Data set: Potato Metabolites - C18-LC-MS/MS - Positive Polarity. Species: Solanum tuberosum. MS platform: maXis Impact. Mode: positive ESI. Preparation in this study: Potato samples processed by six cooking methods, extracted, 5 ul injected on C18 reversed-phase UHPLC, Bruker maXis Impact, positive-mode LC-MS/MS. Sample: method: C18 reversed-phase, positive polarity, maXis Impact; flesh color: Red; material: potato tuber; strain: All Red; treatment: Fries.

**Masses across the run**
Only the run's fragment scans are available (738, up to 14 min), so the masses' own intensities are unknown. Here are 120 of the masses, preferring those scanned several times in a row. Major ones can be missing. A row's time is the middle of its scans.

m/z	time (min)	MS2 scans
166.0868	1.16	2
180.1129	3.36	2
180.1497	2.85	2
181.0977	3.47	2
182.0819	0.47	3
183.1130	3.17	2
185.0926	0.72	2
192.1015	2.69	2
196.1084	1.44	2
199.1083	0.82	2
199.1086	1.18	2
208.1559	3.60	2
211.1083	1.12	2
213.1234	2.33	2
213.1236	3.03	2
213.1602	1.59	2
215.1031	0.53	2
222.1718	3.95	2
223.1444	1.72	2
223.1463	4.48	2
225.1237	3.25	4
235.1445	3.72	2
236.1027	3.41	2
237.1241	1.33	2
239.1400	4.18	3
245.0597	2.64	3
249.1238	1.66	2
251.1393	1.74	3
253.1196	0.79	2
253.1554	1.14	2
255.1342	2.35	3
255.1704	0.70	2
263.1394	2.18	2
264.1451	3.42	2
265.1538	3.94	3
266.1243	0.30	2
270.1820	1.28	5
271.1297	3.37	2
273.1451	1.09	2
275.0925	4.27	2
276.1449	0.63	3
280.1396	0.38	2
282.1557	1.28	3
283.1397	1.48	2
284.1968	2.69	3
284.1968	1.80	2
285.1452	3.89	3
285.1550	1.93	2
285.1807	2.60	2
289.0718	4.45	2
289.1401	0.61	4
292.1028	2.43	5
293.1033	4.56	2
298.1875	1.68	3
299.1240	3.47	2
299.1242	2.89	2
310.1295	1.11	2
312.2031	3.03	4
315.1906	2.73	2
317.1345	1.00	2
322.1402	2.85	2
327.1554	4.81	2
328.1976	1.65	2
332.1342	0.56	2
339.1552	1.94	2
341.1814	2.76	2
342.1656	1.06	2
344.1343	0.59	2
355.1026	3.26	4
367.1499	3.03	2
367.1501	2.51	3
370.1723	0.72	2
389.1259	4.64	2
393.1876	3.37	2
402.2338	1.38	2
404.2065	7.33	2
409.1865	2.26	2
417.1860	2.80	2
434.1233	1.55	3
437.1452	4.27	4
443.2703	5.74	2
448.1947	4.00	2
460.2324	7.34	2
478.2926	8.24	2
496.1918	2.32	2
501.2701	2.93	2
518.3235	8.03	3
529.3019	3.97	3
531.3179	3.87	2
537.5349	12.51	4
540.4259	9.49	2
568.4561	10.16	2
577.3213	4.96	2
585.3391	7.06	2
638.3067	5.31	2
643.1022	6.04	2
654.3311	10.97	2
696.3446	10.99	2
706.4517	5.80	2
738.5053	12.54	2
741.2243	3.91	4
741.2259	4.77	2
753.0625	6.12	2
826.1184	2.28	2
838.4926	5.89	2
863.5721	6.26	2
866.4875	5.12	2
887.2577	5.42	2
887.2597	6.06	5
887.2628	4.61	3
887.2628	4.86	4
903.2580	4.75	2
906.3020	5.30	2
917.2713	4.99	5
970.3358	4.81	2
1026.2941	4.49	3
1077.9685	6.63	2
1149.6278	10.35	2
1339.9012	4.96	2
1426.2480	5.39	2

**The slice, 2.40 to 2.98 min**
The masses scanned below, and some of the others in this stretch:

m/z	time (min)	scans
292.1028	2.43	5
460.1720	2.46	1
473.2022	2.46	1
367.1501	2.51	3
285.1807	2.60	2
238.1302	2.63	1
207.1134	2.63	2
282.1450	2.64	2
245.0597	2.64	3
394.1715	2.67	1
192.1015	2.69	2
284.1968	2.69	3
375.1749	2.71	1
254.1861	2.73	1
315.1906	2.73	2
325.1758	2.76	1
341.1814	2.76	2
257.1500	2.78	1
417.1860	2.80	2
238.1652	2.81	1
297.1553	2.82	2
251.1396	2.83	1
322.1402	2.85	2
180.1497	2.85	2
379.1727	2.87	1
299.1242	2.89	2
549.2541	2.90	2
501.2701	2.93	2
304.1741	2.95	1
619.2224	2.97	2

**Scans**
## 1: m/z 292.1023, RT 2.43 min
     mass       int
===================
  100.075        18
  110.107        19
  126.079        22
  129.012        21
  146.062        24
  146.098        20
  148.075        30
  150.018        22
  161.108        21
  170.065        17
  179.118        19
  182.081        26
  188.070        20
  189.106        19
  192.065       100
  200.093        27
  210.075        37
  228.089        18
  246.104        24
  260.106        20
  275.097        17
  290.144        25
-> Tentative composition C11H18NO8+. Much of the strong signal is not assigned to this ion.

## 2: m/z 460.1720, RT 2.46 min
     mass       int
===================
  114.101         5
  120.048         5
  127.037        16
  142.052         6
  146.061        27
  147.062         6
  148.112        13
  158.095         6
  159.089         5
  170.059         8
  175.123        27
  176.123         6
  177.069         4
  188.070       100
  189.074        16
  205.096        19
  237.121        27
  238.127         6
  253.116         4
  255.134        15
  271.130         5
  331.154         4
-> Tentative composition C22H26N3O8+. (p = 0.51).
Fragment ions: 331.154 C19H23O5+; 271.130 C12H19N2O5+; 255.134 C12H19N2O4+; 205.096 C11H13N2O2+; 188.070 C11H10NO2+; 177.069 C14H9+; 175.123 C11H15N2+; 170.059 C11H8NO+; 158.095 C11H12N+; 148.112 C10H14N+; 146.061 C9H8NO+; 127.037 C4H5N3O2+•

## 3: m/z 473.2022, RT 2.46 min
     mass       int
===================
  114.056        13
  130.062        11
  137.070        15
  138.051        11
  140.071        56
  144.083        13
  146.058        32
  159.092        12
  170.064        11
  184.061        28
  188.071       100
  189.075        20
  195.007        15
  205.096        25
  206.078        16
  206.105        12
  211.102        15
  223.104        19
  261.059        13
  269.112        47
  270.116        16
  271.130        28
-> Fragments with one fitting formula: 140.071 C7H10NO2+, 114.056 C5H8NO2+. Formula candidates: C23H29N4O7+ 0.34. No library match.

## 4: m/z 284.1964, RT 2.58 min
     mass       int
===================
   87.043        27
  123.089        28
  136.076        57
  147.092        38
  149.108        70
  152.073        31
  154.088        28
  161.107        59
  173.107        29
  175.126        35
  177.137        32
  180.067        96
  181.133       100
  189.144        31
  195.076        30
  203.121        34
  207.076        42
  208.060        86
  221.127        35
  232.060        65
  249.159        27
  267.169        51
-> Tentative composition C14H26N3O3+. A better scan would help confirm this. Much of the strong signal is not assigned to this ion.

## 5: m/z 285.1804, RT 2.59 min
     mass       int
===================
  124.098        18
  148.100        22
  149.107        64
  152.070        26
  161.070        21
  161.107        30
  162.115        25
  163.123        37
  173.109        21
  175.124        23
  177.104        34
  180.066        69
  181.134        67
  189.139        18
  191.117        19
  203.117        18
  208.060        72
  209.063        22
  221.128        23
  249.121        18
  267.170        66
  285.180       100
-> Tentative composition C14H25N2O4+. A better scan would help confirm this. (p = 0.74).
Fragment ions: 285.180 C14H25N2O4+ precursor; 267.170 C14H23N2O3+; 221.128 C12H17N2O2+; 203.117 C12H15N2O+; 191.117 C11H15N2O+; 189.139 C12H17N2+; 181.134 C10H17N2O+; 175.124 C11H15N2+; 163.123 C10H15N2+; 162.115 C10H14N2+•; 152.070 C8H10NO2+; 149.107 C9H13N2+; 148.100 C9H12N2+•

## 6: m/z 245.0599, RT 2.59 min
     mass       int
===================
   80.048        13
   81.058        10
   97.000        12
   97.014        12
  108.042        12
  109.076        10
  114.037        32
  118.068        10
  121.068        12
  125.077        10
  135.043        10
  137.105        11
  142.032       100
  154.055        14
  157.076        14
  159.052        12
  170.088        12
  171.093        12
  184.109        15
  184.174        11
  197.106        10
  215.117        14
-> Tentative composition C9H13N2O4S+. A better scan would help confirm this. (p = 0.73).
Fragment ions: 154.055 C7H10N2S+•; 142.032 C6H8NOS+; 135.043 C8H7O2+; 114.037 C5H8NS+; 109.076 C6H9N2+; 80.048 C5H6N+

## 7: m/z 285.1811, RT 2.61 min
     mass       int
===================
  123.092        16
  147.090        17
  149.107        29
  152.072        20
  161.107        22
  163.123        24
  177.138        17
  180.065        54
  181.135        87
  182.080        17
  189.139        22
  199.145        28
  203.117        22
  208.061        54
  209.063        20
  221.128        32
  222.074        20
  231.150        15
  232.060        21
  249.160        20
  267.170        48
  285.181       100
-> Tentative composition C14H25N2O4+. A better scan would help confirm this. (p = 0.73).
Fragment ions: 285.181 C14H25N2O4+ precursor; 267.170 C14H23N2O3+; 249.160 C14H21N2O2+; 231.150 C14H19N2O+; 221.128 C12H17N2O2+; 203.117 C12H15N2O+; 199.145 C10H19N2O2+; 189.139 C12H17N2+; 181.135 C10H17N2O+; 177.138 C11H17N2+; 163.123 C10H15N2+; 149.107 C9H13N2+; 147.090 C9H11N2+; 123.092 C7H11N2+

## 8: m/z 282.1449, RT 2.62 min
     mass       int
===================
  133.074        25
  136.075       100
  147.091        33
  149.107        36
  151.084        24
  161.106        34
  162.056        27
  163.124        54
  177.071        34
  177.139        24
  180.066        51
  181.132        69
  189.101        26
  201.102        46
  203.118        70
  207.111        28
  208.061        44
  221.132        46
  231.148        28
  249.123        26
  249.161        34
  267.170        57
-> Losses from the precursor: C2H5NO2 to 207.111. Fragments with one fitting formula: 149.107 C9H13N2+. Formula candidates: C13H20N3O4+ 0.28. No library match.

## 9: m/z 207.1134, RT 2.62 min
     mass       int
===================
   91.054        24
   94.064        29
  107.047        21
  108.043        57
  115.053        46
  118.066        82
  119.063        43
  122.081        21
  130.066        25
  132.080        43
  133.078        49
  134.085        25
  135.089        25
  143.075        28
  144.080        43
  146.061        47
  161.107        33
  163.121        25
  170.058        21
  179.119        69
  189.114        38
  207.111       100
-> Tentative composition C11H15N2O2+.

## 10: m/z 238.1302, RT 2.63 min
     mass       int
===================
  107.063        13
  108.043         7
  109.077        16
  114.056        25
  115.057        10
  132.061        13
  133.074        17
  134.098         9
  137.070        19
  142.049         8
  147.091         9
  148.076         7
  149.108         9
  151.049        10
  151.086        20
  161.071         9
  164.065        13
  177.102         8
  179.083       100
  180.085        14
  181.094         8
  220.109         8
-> Fragments with one fitting formula: 109.077 C6H9N2+. No confident formula. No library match.

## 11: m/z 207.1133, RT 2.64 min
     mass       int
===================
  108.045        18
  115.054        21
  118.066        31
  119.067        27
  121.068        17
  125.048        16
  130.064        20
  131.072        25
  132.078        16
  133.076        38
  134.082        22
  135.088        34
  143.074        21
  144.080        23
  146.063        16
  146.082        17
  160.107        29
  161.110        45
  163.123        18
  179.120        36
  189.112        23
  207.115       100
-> Losses from the precursor: CO2 to 163.123. Fragments with one fitting formula: 144.080 C10H10N+, 133.076 C8H9N2+, 118.066 C8H8N+, 115.054 C9H7+, 108.045 C6H6NO+. No confident formula. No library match.

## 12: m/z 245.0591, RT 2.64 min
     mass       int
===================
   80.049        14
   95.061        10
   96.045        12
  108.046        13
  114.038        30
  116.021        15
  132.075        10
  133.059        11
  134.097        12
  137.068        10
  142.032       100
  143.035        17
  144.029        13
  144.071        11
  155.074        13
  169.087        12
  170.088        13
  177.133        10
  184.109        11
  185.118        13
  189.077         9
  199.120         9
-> Tentative composition C9H13N2O4S+. (p = 0.58).
Fragment ions: 169.087 C9H13O3+; 144.029 C5H6NO4+; 142.032 C6H8NOS+; 134.097 C9H12N+; 114.038 C5H8NS+; 96.045 C5H6NO+; 95.061 C5H7N2+; 80.049 C5H6N+

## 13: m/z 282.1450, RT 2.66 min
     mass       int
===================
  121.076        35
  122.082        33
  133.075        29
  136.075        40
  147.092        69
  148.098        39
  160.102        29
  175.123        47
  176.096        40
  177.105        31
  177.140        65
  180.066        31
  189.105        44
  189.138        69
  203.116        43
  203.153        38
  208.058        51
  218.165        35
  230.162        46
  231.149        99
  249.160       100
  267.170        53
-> Fragments with one fitting formula: 122.082 C4H12NO3+. No confident formula. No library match.

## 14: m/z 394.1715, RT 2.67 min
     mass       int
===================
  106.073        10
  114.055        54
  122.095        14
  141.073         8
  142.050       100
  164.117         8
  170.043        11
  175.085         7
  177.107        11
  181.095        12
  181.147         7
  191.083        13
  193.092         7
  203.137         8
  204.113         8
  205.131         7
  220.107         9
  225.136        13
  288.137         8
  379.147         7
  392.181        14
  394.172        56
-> Fragments with one fitting formula: 142.050 C6H8NO3+, 114.055 C5H8NO2+. No confident formula. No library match.

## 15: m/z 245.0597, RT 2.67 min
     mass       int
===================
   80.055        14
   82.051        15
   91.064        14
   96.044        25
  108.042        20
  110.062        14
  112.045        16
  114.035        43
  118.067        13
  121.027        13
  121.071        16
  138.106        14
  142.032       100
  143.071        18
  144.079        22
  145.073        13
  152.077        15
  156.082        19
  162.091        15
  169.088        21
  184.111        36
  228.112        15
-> Tentative composition C9H13N2O4S+. A better scan would help confirm this.

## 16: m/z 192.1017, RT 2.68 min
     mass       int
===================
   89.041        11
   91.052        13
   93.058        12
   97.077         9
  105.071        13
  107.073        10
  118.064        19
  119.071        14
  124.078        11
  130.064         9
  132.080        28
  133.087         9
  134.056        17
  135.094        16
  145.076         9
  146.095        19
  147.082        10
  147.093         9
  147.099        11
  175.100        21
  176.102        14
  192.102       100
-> Ion formula C11H14NO2+; adduct and structure open.

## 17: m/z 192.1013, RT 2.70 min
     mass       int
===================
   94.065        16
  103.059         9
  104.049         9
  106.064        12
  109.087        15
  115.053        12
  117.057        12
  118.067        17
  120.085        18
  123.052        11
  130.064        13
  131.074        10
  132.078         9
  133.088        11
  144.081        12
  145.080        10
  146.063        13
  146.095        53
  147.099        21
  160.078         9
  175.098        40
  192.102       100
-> Ion formula C11H14NO2+; adduct and structure open.

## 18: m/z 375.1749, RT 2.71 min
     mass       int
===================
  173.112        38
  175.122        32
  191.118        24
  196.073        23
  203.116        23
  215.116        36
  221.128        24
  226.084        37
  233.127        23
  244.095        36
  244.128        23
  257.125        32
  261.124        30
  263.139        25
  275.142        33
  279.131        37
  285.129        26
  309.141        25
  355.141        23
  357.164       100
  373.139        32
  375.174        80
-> Tentative composition C16H27N2O8+. A better scan would help confirm this. (p = 0.56).
Fragment ions: 375.174 C16H27N2O8+ precursor; 357.164 C16H25N2O7+; 285.129 C9H21N2O8+; 263.139 C14H19N2O3+; 261.124 C14H17N2O3+; 257.125 C12H19NO5+•; 244.095 C14H14NO3+; 233.127 C13H17N2O2+; 226.084 C11H14O5+•; 221.128 C12H17N2O2+; 215.116 C13H15N2O+; 203.116 C12H15N2O+; 196.073 C10H12O4+•; 191.118 C11H15N2O+; 175.122 C11H15N2+

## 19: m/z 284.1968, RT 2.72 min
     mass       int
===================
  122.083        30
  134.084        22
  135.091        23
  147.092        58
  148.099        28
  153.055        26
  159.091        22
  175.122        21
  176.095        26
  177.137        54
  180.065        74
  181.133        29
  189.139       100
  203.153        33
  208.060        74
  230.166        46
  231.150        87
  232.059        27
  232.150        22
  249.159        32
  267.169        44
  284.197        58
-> Tentative composition C14H26N3O3+. (p = 0.56).
Fragment ions: 284.197 C14H26N3O3+ precursor; 267.169 C14H23N2O3+; 249.159 C14H21N2O2+; 231.150 C14H19N2O+; 230.166 C14H20N3+; 203.153 C13H19N2+; 189.139 C12H17N2+; 181.133 C10H17N2O+; 175.122 C11H15N2+; 153.055 C8H9O3+; 148.099 C9H12N2+•; 147.092 C9H11N2+; 135.091 C8H11N2+; 134.084 C8H10N2+•; 122.083 C7H10N2+•

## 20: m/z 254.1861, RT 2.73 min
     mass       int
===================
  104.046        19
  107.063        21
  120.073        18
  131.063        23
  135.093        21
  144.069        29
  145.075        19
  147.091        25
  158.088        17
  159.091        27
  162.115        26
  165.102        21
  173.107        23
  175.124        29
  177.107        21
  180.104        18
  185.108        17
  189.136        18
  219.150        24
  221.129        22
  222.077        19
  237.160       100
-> Likely formula C13H23N3O2 ([M+H]+, ion C13H24N3O2+). Much of the strong signal is not assigned to this ion.

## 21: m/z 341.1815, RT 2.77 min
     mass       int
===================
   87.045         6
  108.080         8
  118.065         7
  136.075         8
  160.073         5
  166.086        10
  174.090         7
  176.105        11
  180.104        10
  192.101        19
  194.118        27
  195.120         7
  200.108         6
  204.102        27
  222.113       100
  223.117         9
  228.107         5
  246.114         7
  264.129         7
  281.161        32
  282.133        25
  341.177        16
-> Losses from the precursor: C2H4O2 to 281.161. Formula candidates: C15H25N4O5+ 0.55. The first would be C15H24N4O5 as [M+H]+. Under C15H25N4O5+: assigned product ions: 282.133 C14H20NO5+, 281.161 C13H21N4O3+, 246.114 C14H16NO3+, 222.113 C12H16NO3+, 204.102 C12H14NO2+, 200.108 C13H14NO+, 194.118 C11H16NO2+, 192.101 C11H14NO2+, 166.086 C9H12NO2+, 136.075 C8H10NO+, 118.065 C8H8N+, 108.080 C7H10N+. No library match.

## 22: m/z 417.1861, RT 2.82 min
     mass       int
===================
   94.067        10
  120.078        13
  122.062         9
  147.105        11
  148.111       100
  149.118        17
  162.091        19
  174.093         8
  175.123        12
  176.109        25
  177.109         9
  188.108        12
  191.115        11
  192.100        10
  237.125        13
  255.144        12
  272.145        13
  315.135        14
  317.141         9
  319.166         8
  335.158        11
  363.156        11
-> Losses from the precursor: 3 H2O to 363.156, C6H12O6 to 237.125. Fragments with one fitting formula: 149.118 C7H17O3+. No confident formula. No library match.

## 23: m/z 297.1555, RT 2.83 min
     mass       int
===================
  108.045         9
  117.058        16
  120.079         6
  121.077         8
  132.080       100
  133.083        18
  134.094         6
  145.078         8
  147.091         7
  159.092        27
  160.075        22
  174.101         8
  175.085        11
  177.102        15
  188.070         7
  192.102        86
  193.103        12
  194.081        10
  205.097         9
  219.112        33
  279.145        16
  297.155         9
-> Tentative composition C13H21N4O4+. (p = 0.58).
Fragment ions: 297.155 C13H21N4O4+ precursor; 279.145 C13H19N4O3+; 219.112 C12H15N2O2+; 205.097 C11H13N2O2+; 194.081 C10H12NO3+; 192.102 C11H14NO2+; 188.070 C11H10NO2+; 177.102 C10H13N2O+; 175.085 C10H11N2O+; 160.075 C10H10NO+; 159.092 C10H11N2+; 147.091 C9H11N2+; 132.080 C9H10N+; 121.077 C7H9N2+; 120.079 C8H10N+; 117.058 C8H7N+•; 108.045 C6H6NO+
Ranked candidates for C13H20N4O4 [M+H]+: COC(=O)C(CCCNC(=N)N)n1c(C=O)ccc1CO (in silico) (15%); other (85%)

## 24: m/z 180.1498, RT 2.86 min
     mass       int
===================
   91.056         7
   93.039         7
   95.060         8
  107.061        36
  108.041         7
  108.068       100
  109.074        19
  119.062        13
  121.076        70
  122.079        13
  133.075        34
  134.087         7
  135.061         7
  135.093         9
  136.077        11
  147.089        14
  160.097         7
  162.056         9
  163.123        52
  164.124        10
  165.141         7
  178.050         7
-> Likely formula C10H17N3 ([M+H]+, ion C10H18N3+). (p = 0.83).
Fragment ions: 163.123 C10H15N2+; 135.093 C8H11N2+; 121.076 C7H9N2+; 108.068 C6H8N2+•; 107.061 C6H7N2+; 95.060 C5H7N2+

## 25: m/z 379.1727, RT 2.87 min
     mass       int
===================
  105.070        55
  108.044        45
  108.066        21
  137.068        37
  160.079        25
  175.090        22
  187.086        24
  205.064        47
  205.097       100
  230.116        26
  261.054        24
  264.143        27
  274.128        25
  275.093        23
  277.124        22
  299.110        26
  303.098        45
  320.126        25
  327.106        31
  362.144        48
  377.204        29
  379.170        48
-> Losses from the precursor: NH3 to 362.144. Fragments with one fitting formula: 108.066 C3H10NO3+, 105.070 C8H9+. No confident formula. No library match.

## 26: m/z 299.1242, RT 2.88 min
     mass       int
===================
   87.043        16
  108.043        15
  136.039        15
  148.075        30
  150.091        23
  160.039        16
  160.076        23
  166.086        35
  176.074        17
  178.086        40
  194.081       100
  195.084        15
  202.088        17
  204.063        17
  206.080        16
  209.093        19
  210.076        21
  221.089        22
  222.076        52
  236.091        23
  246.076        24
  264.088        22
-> Tentative composition C13H19N2O6+. (p = 0.81).
Fragment ions: 264.088 C13H14NO5+; 246.076 C13H12NO4+; 236.091 C12H14NO4+; 222.076 C11H12NO4+; 210.076 C10H12NO4+; 209.093 C10H13N2O3+; 206.080 C11H12NO3+; 194.081 C10H12NO3+; 178.086 C10H12NO2+; 166.086 C9H12NO2+; 160.076 C10H10NO+; 160.039 C9H6NO2+; 150.091 C9H12NO+; 148.075 C9H10NO+; 136.039 C7H6NO2+; 87.043 C4H7O2+

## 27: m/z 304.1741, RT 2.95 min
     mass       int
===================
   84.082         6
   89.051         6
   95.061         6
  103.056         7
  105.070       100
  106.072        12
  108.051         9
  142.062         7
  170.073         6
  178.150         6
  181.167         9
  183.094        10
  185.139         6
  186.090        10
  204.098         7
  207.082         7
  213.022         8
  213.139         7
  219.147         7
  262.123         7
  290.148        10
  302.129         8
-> Fragments with one fitting formula: 105.070 C8H9+, 95.061 C5H7N2+. Formula candidates: C14H26NO6+ 0.10. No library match.

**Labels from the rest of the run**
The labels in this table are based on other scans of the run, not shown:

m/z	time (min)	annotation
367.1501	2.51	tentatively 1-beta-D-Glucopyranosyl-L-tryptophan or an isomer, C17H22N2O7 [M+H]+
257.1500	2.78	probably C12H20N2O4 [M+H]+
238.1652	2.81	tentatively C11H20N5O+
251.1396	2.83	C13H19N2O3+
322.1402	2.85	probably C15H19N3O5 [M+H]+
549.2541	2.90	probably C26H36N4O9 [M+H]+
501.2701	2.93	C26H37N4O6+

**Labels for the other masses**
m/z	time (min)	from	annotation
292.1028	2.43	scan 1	tentatively C11H18NO8+ (the spectrum may be mixed)
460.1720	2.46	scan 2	tentatively C22H26N3O8+
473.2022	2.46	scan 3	unknown
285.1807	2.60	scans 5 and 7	tentatively C14H25N2O4+
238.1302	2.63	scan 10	unknown
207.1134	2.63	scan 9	tentatively C11H15N2O2+
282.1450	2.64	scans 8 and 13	unknown
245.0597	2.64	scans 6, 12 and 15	tentatively C9H13N2O4S+
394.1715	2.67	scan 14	unknown
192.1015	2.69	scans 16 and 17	probably C11H14NO2+
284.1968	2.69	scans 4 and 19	tentatively C14H26N3O3+ (the spectrum may be mixed)
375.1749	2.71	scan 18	tentatively C16H27N2O8+
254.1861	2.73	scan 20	probably C13H23N3O2 [M+H]+ (the spectrum may be mixed)
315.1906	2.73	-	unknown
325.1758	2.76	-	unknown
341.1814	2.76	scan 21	unknown
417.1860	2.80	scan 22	unknown
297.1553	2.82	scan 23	tentatively C13H21N4O4+
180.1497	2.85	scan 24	probably C10H17N3 [M+H]+
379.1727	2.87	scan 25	unknown
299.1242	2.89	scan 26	tentatively C13H19N2O6+
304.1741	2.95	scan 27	unknown
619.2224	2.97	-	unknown